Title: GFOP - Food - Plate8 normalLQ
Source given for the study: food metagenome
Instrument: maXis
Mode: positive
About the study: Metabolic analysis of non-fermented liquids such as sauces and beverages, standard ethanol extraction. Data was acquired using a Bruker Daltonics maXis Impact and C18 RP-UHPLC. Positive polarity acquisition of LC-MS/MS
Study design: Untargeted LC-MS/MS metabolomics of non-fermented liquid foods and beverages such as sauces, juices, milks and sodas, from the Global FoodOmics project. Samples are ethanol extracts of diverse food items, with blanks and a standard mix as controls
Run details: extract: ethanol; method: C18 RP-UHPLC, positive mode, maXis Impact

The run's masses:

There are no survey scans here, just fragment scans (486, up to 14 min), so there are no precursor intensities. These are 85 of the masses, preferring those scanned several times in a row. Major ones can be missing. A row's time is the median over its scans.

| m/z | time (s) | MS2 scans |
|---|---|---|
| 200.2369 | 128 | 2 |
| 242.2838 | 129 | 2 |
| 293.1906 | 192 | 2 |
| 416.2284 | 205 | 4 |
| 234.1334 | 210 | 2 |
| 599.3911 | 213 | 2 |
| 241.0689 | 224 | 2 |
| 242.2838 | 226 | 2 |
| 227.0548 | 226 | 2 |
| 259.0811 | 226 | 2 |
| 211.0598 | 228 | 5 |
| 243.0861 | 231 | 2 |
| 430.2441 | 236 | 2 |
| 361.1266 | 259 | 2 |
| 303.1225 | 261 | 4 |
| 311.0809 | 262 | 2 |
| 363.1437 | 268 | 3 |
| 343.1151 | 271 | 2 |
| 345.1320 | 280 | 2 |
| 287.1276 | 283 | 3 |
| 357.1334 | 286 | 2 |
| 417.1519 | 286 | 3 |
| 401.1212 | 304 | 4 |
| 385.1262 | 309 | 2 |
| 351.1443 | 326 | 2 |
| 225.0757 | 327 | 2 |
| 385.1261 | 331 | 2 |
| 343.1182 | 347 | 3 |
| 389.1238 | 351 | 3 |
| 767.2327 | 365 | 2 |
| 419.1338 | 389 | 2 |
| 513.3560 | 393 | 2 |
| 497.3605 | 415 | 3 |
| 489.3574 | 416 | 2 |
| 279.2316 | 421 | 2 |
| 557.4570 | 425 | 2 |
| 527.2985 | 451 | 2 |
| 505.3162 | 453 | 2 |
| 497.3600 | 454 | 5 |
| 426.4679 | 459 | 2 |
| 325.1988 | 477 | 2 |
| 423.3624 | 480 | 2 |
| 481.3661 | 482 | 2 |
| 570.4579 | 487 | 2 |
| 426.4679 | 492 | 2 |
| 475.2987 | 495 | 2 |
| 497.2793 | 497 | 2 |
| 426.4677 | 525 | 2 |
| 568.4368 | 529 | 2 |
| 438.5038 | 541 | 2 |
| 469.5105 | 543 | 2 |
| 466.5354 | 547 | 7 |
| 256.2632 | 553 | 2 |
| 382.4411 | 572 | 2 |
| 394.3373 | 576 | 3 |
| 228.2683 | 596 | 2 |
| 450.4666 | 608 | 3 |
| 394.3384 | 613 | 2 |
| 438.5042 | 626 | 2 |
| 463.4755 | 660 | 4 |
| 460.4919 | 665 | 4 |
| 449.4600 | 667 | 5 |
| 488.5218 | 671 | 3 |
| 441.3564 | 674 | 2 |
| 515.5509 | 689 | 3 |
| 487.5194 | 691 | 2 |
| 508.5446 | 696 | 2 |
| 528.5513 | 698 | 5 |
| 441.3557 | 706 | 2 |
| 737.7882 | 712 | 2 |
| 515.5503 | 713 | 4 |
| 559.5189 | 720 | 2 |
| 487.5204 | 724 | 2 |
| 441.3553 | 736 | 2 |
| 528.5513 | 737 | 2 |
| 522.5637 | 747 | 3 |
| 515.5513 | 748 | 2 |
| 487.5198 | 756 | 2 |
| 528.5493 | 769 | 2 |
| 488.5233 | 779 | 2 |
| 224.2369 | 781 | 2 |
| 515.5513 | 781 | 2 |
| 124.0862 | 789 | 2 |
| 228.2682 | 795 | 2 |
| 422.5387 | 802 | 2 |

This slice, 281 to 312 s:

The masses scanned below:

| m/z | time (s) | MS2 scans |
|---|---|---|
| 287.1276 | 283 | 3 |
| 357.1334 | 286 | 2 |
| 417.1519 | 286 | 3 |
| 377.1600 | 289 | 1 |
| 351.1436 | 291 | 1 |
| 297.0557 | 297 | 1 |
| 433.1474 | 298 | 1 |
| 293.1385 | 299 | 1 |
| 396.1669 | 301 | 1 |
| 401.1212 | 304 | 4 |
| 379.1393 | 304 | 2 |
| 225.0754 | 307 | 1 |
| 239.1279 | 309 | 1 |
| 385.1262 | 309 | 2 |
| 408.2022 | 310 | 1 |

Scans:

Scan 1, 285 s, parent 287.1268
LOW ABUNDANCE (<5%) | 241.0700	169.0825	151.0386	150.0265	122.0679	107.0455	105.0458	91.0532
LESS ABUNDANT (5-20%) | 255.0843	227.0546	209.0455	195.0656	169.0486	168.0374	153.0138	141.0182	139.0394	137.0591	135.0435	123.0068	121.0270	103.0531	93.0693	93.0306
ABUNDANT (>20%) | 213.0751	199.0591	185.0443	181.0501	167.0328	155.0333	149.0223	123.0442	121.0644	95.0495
Likely formula C17H18O4 ([M+H]+, ion C17H19O4+). This scan alone may not settle the call. Confidence 0.77.
Peak assignments: 91.0532 C7H7+; 93.0693 C7H9+; 95.0495 C6H7O+; 103.0531 C8H7+; 121.0270 C7H5O2+; 121.0644 C8H9O+; 123.0442 C7H7O2+; 135.0435 C8H7O2+; 137.0591 C8H9O2+; 139.0394 C7H7O3+; 141.0182 C6H5O4+; 149.0223 C8H5O3+; 151.0386 C8H7O3+; 155.0333 C7H7O4+; 167.0328 C8H7O4+; 169.0486 C8H9O4+

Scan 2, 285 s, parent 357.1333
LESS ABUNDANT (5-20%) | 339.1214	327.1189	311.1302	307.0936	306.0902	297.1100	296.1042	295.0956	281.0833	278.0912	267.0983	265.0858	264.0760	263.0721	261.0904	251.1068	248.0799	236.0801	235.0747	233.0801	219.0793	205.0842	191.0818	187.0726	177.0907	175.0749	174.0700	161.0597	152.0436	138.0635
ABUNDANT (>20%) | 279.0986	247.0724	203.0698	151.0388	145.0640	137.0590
Composition C20H21O6+; not identified further. Confidence 1.00.
Peak assignments: 137.0590 C8H9O2+; 145.0640 C10H9O+; 151.0388 C8H7O3+; 161.0597 C10H9O2+; 175.0749 C11H11O2+; 177.0907 C11H13O2+; 203.0698 C12H11O3+; 205.0842 C12H13O3+; 219.0793 C16H11O+; 233.0801 C13H13O4+; 235.0747 C16H11O2+; 251.1068 C17H15O2+; 261.0904 C18H13O2+; 264.0760 C17H12O3+•; 265.0858 C17H13O3+; 295.0956 C18H15O4+; 296.1042 C18H16O4+•; 339.1214 C20H19O5+

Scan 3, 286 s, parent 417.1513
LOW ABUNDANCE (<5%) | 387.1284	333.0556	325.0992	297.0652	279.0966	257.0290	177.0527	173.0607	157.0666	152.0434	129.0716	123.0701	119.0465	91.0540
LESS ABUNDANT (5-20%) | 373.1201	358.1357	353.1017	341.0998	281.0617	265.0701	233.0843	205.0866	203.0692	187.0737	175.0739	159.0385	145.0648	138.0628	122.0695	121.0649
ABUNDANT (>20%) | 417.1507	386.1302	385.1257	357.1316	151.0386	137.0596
Likely formula C20H26O8 ([M+Na]+, ion C20H26NaO8+). This scan alone may not settle the call. Confidence 0.92.
Peak assignments: 119.0465 C6H8NaO+; 121.0649 C8H9O+; 137.0596 C8H9O2+; 145.0648 C10H9O+; 151.0386 C8H7O3+; 175.0739 C11H11O2+; 187.0737 C12H11O2+; 203.0692 C12H11O3+; 265.0701 C13H13O6+; 281.0617 C11H14NaO7+; 357.1316 C20H21O6+; 385.1257 C19H22NaO7+; 417.1507 C20H26NaO8+ precursor

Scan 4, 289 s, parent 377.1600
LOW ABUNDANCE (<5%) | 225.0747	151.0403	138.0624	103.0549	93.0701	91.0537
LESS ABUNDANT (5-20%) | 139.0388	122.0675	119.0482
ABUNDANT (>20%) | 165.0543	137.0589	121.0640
Likely formula C20H24O7 ([M+H]+, ion C20H25O7+). Confidence 0.86.
Possible structures for C20H24O7 [M+H]+ (probability): CC=C1C(OC)OC=C(C(=O)OC)C1CC(=O)OCCc1ccc(O)cc1 0.15; not listed 0.85
Peak assignments: 91.0537 C7H7+; 93.0701 C7H9+; 119.0482 C8H7O+; 121.0640 C8H9O+; 137.0589 C8H9O2+; 139.0388 C7H7O3+; 165.0543 C9H9O3+

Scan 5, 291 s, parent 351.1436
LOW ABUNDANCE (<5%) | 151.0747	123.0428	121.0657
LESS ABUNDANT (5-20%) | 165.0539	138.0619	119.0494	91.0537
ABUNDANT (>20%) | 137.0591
Likely formula C18H22O7 ([M+H]+, ion C18H23O7+). Confidence 0.86.
Peak assignments: 91.0537 C7H7+; 119.0494 C8H7O+; 123.0428 C7H7O2+; 137.0591 C8H9O2+; 165.0539 C9H9O3+

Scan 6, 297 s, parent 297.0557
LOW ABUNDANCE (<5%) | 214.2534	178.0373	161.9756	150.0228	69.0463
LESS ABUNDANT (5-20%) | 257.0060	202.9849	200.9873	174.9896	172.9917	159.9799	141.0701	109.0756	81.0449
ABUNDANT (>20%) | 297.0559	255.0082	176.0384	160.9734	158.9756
[M+H]+ of C14H14Cl2N2O: imazalil, C=CCOC(Cn1ccnc1)c1ccc(Cl)cc1Cl. Confidence 1.00.
Possible structures for C14H14Cl2N2O [M+H]+ (probability): imazalil, C=CCOC(Cn1ccnc1)c1ccc(Cl)cc1Cl 1.00; not listed 0.00
Peak assignments: 81.0449 C4H5N2+ (piece *Cn1ccnc1); 109.0756 C6H9N2+; 141.0701 C11H9+; 158.9756 C7H5Cl2+; 172.9917 C8H7Cl2+; 176.0384 C11H9Cl+•; 255.0082 C11H9Cl2N2O+; 297.0559 C14H15Cl2N2O+ precursor

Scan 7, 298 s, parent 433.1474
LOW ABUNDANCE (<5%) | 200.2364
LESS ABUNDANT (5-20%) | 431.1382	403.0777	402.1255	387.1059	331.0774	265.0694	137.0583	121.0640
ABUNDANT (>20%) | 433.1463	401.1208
Likely formula C20H26O9 ([M+Na]+, ion C20H26NaO9+). Confidence 0.95.
Possible structures for C20H26O9 [M+Na]+ (probability): COC(=O)C1=COC(C)C(C(O)OC)C1CC(=O)OCCc1ccc(O)c(O)c1 0.21; not listed 0.79
Peak assignments: 121.0640 C8H9O+; 137.0583 C8H9O2+; 265.0694 C13H13O6+; 331.0774 C15H16NaO7+; 401.1208 C19H22NaO8+; 433.1463 C20H26NaO9+ precursor

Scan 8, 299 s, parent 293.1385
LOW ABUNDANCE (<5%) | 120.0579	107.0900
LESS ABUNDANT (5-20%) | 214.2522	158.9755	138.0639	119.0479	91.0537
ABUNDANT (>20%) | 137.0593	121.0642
Composition C16H21O5+; not identified further. Confidence 0.94.
Peak assignments: 91.0537 C7H7+; 119.0479 C8H7O+; 121.0642 C8H9O+; 137.0593 C8H9O2+

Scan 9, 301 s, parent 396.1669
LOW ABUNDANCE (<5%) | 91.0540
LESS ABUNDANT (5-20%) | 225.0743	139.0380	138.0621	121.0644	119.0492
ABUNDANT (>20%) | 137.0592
Likely formula C19H22O8 ([M+NH4]+, ion C19H26NO8+). Confidence 0.99.
Possible structures for C19H22O8 [M+NH4]+ (probability): Oleuropein aglycone, CC=C1C(O)OC=C(C(=O)OC)C1CC(=O)OCCc1ccc(O)c(O)c1 0.29; 2-(3,4-Dihydroxyphenylethyl)-6-epi-elenaiate, COC(=O)C1=COC(C)C(C=O)C1CC(=O)OCCc1ccc(O)c(O)c1 0.20; COC(=O)CC1C(C(=O)OCCc2ccc(O)c(O)c2)=COC(C)C1C=O 0.03; oleuropein (aldehyde form), CC(=O)OC1=COC(C)C(C=O)C1CC(=O)OCCc1ccc(O)c(O)c1 0.03; not listed 0.45
Peak assignments: 91.0540 C7H7+; 119.0492 C8H7O+; 121.0644 C8H9O+; 137.0592 C8H9O2+; 139.0380 C7H7O3+; 225.0743 C11H13O5+

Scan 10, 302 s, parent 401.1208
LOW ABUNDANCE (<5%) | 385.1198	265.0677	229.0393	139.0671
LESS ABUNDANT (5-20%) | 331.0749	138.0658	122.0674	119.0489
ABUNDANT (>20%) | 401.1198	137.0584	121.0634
Elutes with scan 9, and the two masses fit one molecule, C19H22O8, as [M+NH4]+ there and [M+Na]+ here. That would make the ion C19H22NaO8+.
Possible structures for C19H22O8 [M+Na]+ (probability): Oleuropein aglycone, CC=C1C(O)OC=C(C(=O)OC)C1CC(=O)OCCc1ccc(O)c(O)c1 0.24; COC(=O)C1=COC(O)C2C(OCCc3ccc(O)cc3)COC(=O)CC12 0.04; 2-(3,4-Dihydroxyphenylethyl)-6-epi-elenaiate, COC(=O)C1=COC(C)C(C=O)C1CC(=O)OCCc1ccc(O)c(O)c1 0.04; COC(=O)C1=COC2COC(O)C2C1CC(=O)OCCc1ccc(O)cc1 0.03; not listed 0.65
Peak assignments: 119.0489 C8H7O+; 121.0634 C8H9O+; 137.0584 C8H9O2+; 265.0677 C11H14NaO6+; 401.1198 C19H22NaO8+ precursor

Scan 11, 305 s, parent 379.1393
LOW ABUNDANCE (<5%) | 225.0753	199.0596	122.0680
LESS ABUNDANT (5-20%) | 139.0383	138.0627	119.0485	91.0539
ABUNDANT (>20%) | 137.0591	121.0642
Elutes with scan 9, and together they fit one molecule, C19H22O8, as [M+NH4]+ there and [M+H]+ here. That would make the ion C19H23O8+.
Possible structures for C19H22O8 [M+H]+ (probability): Oleuropein aglycone, CC=C1C(O)OC=C(C(=O)OC)C1CC(=O)OCCc1ccc(O)c(O)c1 0.45; 2-(3,4-Dihydroxyphenylethyl)-6-epi-elenaiate, COC(=O)C1=COC(C)C(C=O)C1CC(=O)OCCc1ccc(O)c(O)c1 0.10; oleuropein (aldehyde form), CC(=O)OC1=COC(C)C(C=O)C1CC(=O)OCCc1ccc(O)c(O)c1 0.04; COC(=O)CC1C(C(=O)OCCc2ccc(O)c(O)c2)=COC(C)C1C=O 0.03; not listed 0.38
Peak assignments: 91.0539 C7H7+; 119.0485 C8H7O+; 121.0642 C8H9O+; 137.0591 C8H9O2+; 139.0383 C7H7O3+; 199.0596 C9H11O5+; 225.0753 C11H13O5+

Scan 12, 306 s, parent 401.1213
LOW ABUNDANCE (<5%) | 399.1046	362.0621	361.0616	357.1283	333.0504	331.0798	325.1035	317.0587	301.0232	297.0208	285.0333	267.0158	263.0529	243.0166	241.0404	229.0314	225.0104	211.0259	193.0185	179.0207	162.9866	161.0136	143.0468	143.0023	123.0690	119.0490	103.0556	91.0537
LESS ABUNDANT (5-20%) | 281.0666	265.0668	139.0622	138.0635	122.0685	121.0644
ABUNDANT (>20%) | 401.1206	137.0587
Comes out with scan 9, and the two masses fit one molecule, C19H22O8, as [M+NH4]+ there and [M+Na]+ here. So this ion is probably C19H22NaO8+.
Possible structures for C19H22O8 [M+Na]+ (probability): Oleuropein aglycone, CC=C1C(O)OC=C(C(=O)OC)C1CC(=O)OCCc1ccc(O)c(O)c1 0.20; 2-(3,4-Dihydroxyphenylethyl)-6-epi-elenaiate, COC(=O)C1=COC(C)C(C=O)C1CC(=O)OCCc1ccc(O)c(O)c1 0.13; CC=C(C=O)C(CC(=O)OCCc1ccc(O)c(O)c1)C(C=O)C(=O)OC 0.07; not listed 0.60
Peak assignments: 91.0537 C7H7+; 119.0490 C8H7O+; 121.0644 C8H9O+; 137.0587 C8H9O2+; 143.0468 C8H8NaO+; 162.9866 C4H3O7+; 229.0314 C7H10NaO7+; 263.0529 C13H11O6+; 265.0668 C11H14NaO6+; 325.1035 C17H18NaO5+; 331.0798 C17H15O7+; 357.1283 C18H22NaO6+; 401.1206 C19H22NaO8+ precursor

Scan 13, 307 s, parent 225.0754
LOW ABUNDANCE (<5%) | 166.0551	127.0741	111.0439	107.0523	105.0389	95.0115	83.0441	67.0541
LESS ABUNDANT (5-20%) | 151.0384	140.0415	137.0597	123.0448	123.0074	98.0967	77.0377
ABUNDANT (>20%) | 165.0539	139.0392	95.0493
Composition C11H13O5+; not identified further. Confidence 1.00.
Possible structures for C11H14O6 [M+H-H2O]+ (probability): Elenolic acid, COC(=O)C1=COC(C)C(C=O)C1CC(=O)O 0.34; COC(=O)C1=COC(O)C2C(C)OC(=O)CC12 0.03; not listed 0.63
Peak assignments: 77.0377 C6H5+; 95.0115 C5H3O2+; 95.0493 C6H7O+; 137.0597 C8H9O2+; 139.0392 C7H7O3+; 151.0384 C8H7O3+; 165.0539 C9H9O3+

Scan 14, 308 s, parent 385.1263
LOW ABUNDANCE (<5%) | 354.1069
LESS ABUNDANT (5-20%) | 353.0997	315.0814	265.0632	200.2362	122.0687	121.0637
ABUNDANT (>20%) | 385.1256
Best ion formula, uncertain: C19H22NaO7+. Confidence 0.71.
Peak assignments: 121.0637 C8H9O+; 315.0814 C15H16NaO6+; 353.0997 C18H18NaO6+; 354.1069 C18H19NaO6+•; 385.1256 C19H22NaO7+ precursor

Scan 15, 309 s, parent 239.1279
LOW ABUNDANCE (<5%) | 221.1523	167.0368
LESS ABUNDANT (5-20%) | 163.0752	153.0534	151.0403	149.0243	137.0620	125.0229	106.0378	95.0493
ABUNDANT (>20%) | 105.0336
Likely formula C13H18O4 ([M+H]+, ion C13H19O4+). Confidence 0.96.
Possible structures for C13H18O4 [M+H]+ (probability): 1-(2-hydroxypropoxy)propan-2-yl benzoate, CC(O)COCC(C)OC(=O)c1ccccc1 0.12; 3-(3-hydroxypropoxy)propyl benzoate, O=C(OCCCOCCCO)c1ccccc1 0.09; 2-(2-hydroxypropoxy)propyl benzoate, CC(O)COC(C)COC(=O)c1ccccc1 0.08; 1-(1-hydroxypropan-2-yloxy)propan-2-yl benzoate, CC(CO)OCC(C)OC(=O)c1ccccc1 0.05; 2-(1-hydroxypropan-2-yloxy)propyl benzoate, CC(CO)OC(C)COC(=O)c1ccccc1 0.04; not listed 0.62
Peak assignments: 95.0493 C6H7O+; 105.0336 C7H5O+; 125.0229 C6H5O3+; 153.0534 C8H9O3+; 163.0752 C10H11O2+

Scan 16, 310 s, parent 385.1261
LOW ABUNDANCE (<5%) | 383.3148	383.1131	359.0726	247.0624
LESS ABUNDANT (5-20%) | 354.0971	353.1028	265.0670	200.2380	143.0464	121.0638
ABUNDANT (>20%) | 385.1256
Best ion formula, uncertain: C19H22NaO7+. This scan alone may not settle the call.

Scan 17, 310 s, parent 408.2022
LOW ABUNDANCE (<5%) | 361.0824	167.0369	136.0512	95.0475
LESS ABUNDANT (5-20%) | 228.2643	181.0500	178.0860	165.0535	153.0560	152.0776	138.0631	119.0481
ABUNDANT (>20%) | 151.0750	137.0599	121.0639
Best ion formula, uncertain: C21H30NO7+. Confidence 0.67.
Peak assignments: 119.0481 C8H7O+; 121.0639 C8H9O+; 137.0599 C8H9O2+; 151.0750 C9H11O2+; 153.0560 C11H7N+•; 165.0535 C9H9O3+; 178.0860 C10H12NO2+

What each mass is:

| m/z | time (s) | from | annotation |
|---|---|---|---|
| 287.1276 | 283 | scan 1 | probably C17H18O4 [M+H]+ |
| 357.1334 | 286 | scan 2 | C20H21O6+ |
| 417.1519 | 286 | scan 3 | probably C20H26O8 [M+Na]+ |
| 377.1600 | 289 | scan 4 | probably C20H24O7 [M+H]+ |
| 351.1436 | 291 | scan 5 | probably C18H22O7 [M+H]+ |
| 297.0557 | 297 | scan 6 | imazalil, C14H14Cl2N2O [M+H]+ |
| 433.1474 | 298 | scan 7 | probably C20H26O9 [M+Na]+ |
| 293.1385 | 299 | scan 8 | C16H21O5+ |
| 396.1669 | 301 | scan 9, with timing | probably [M+NH4]+ of the molecule that gives 379.1393 (C19H22O8) |
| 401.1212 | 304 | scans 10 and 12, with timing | probably [M+Na]+ of the molecule that gives 379.1393 (C19H22O8) |
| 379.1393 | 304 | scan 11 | probably C19H22O8 [M+H]+ |
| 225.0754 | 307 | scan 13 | C11H13O5+ |
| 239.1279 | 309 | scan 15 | probably C13H18O4 [M+H]+ |
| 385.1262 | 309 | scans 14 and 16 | tentatively C19H22NaO7+ |
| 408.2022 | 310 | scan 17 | tentatively C21H30NO7+ |

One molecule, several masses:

- At 304 s, 3 masses probably come from one molecule, C19H22O8: 379.1393 [M+H]+, 401.1212 [M+Na]+ and 396.1669 [M+NH4]+.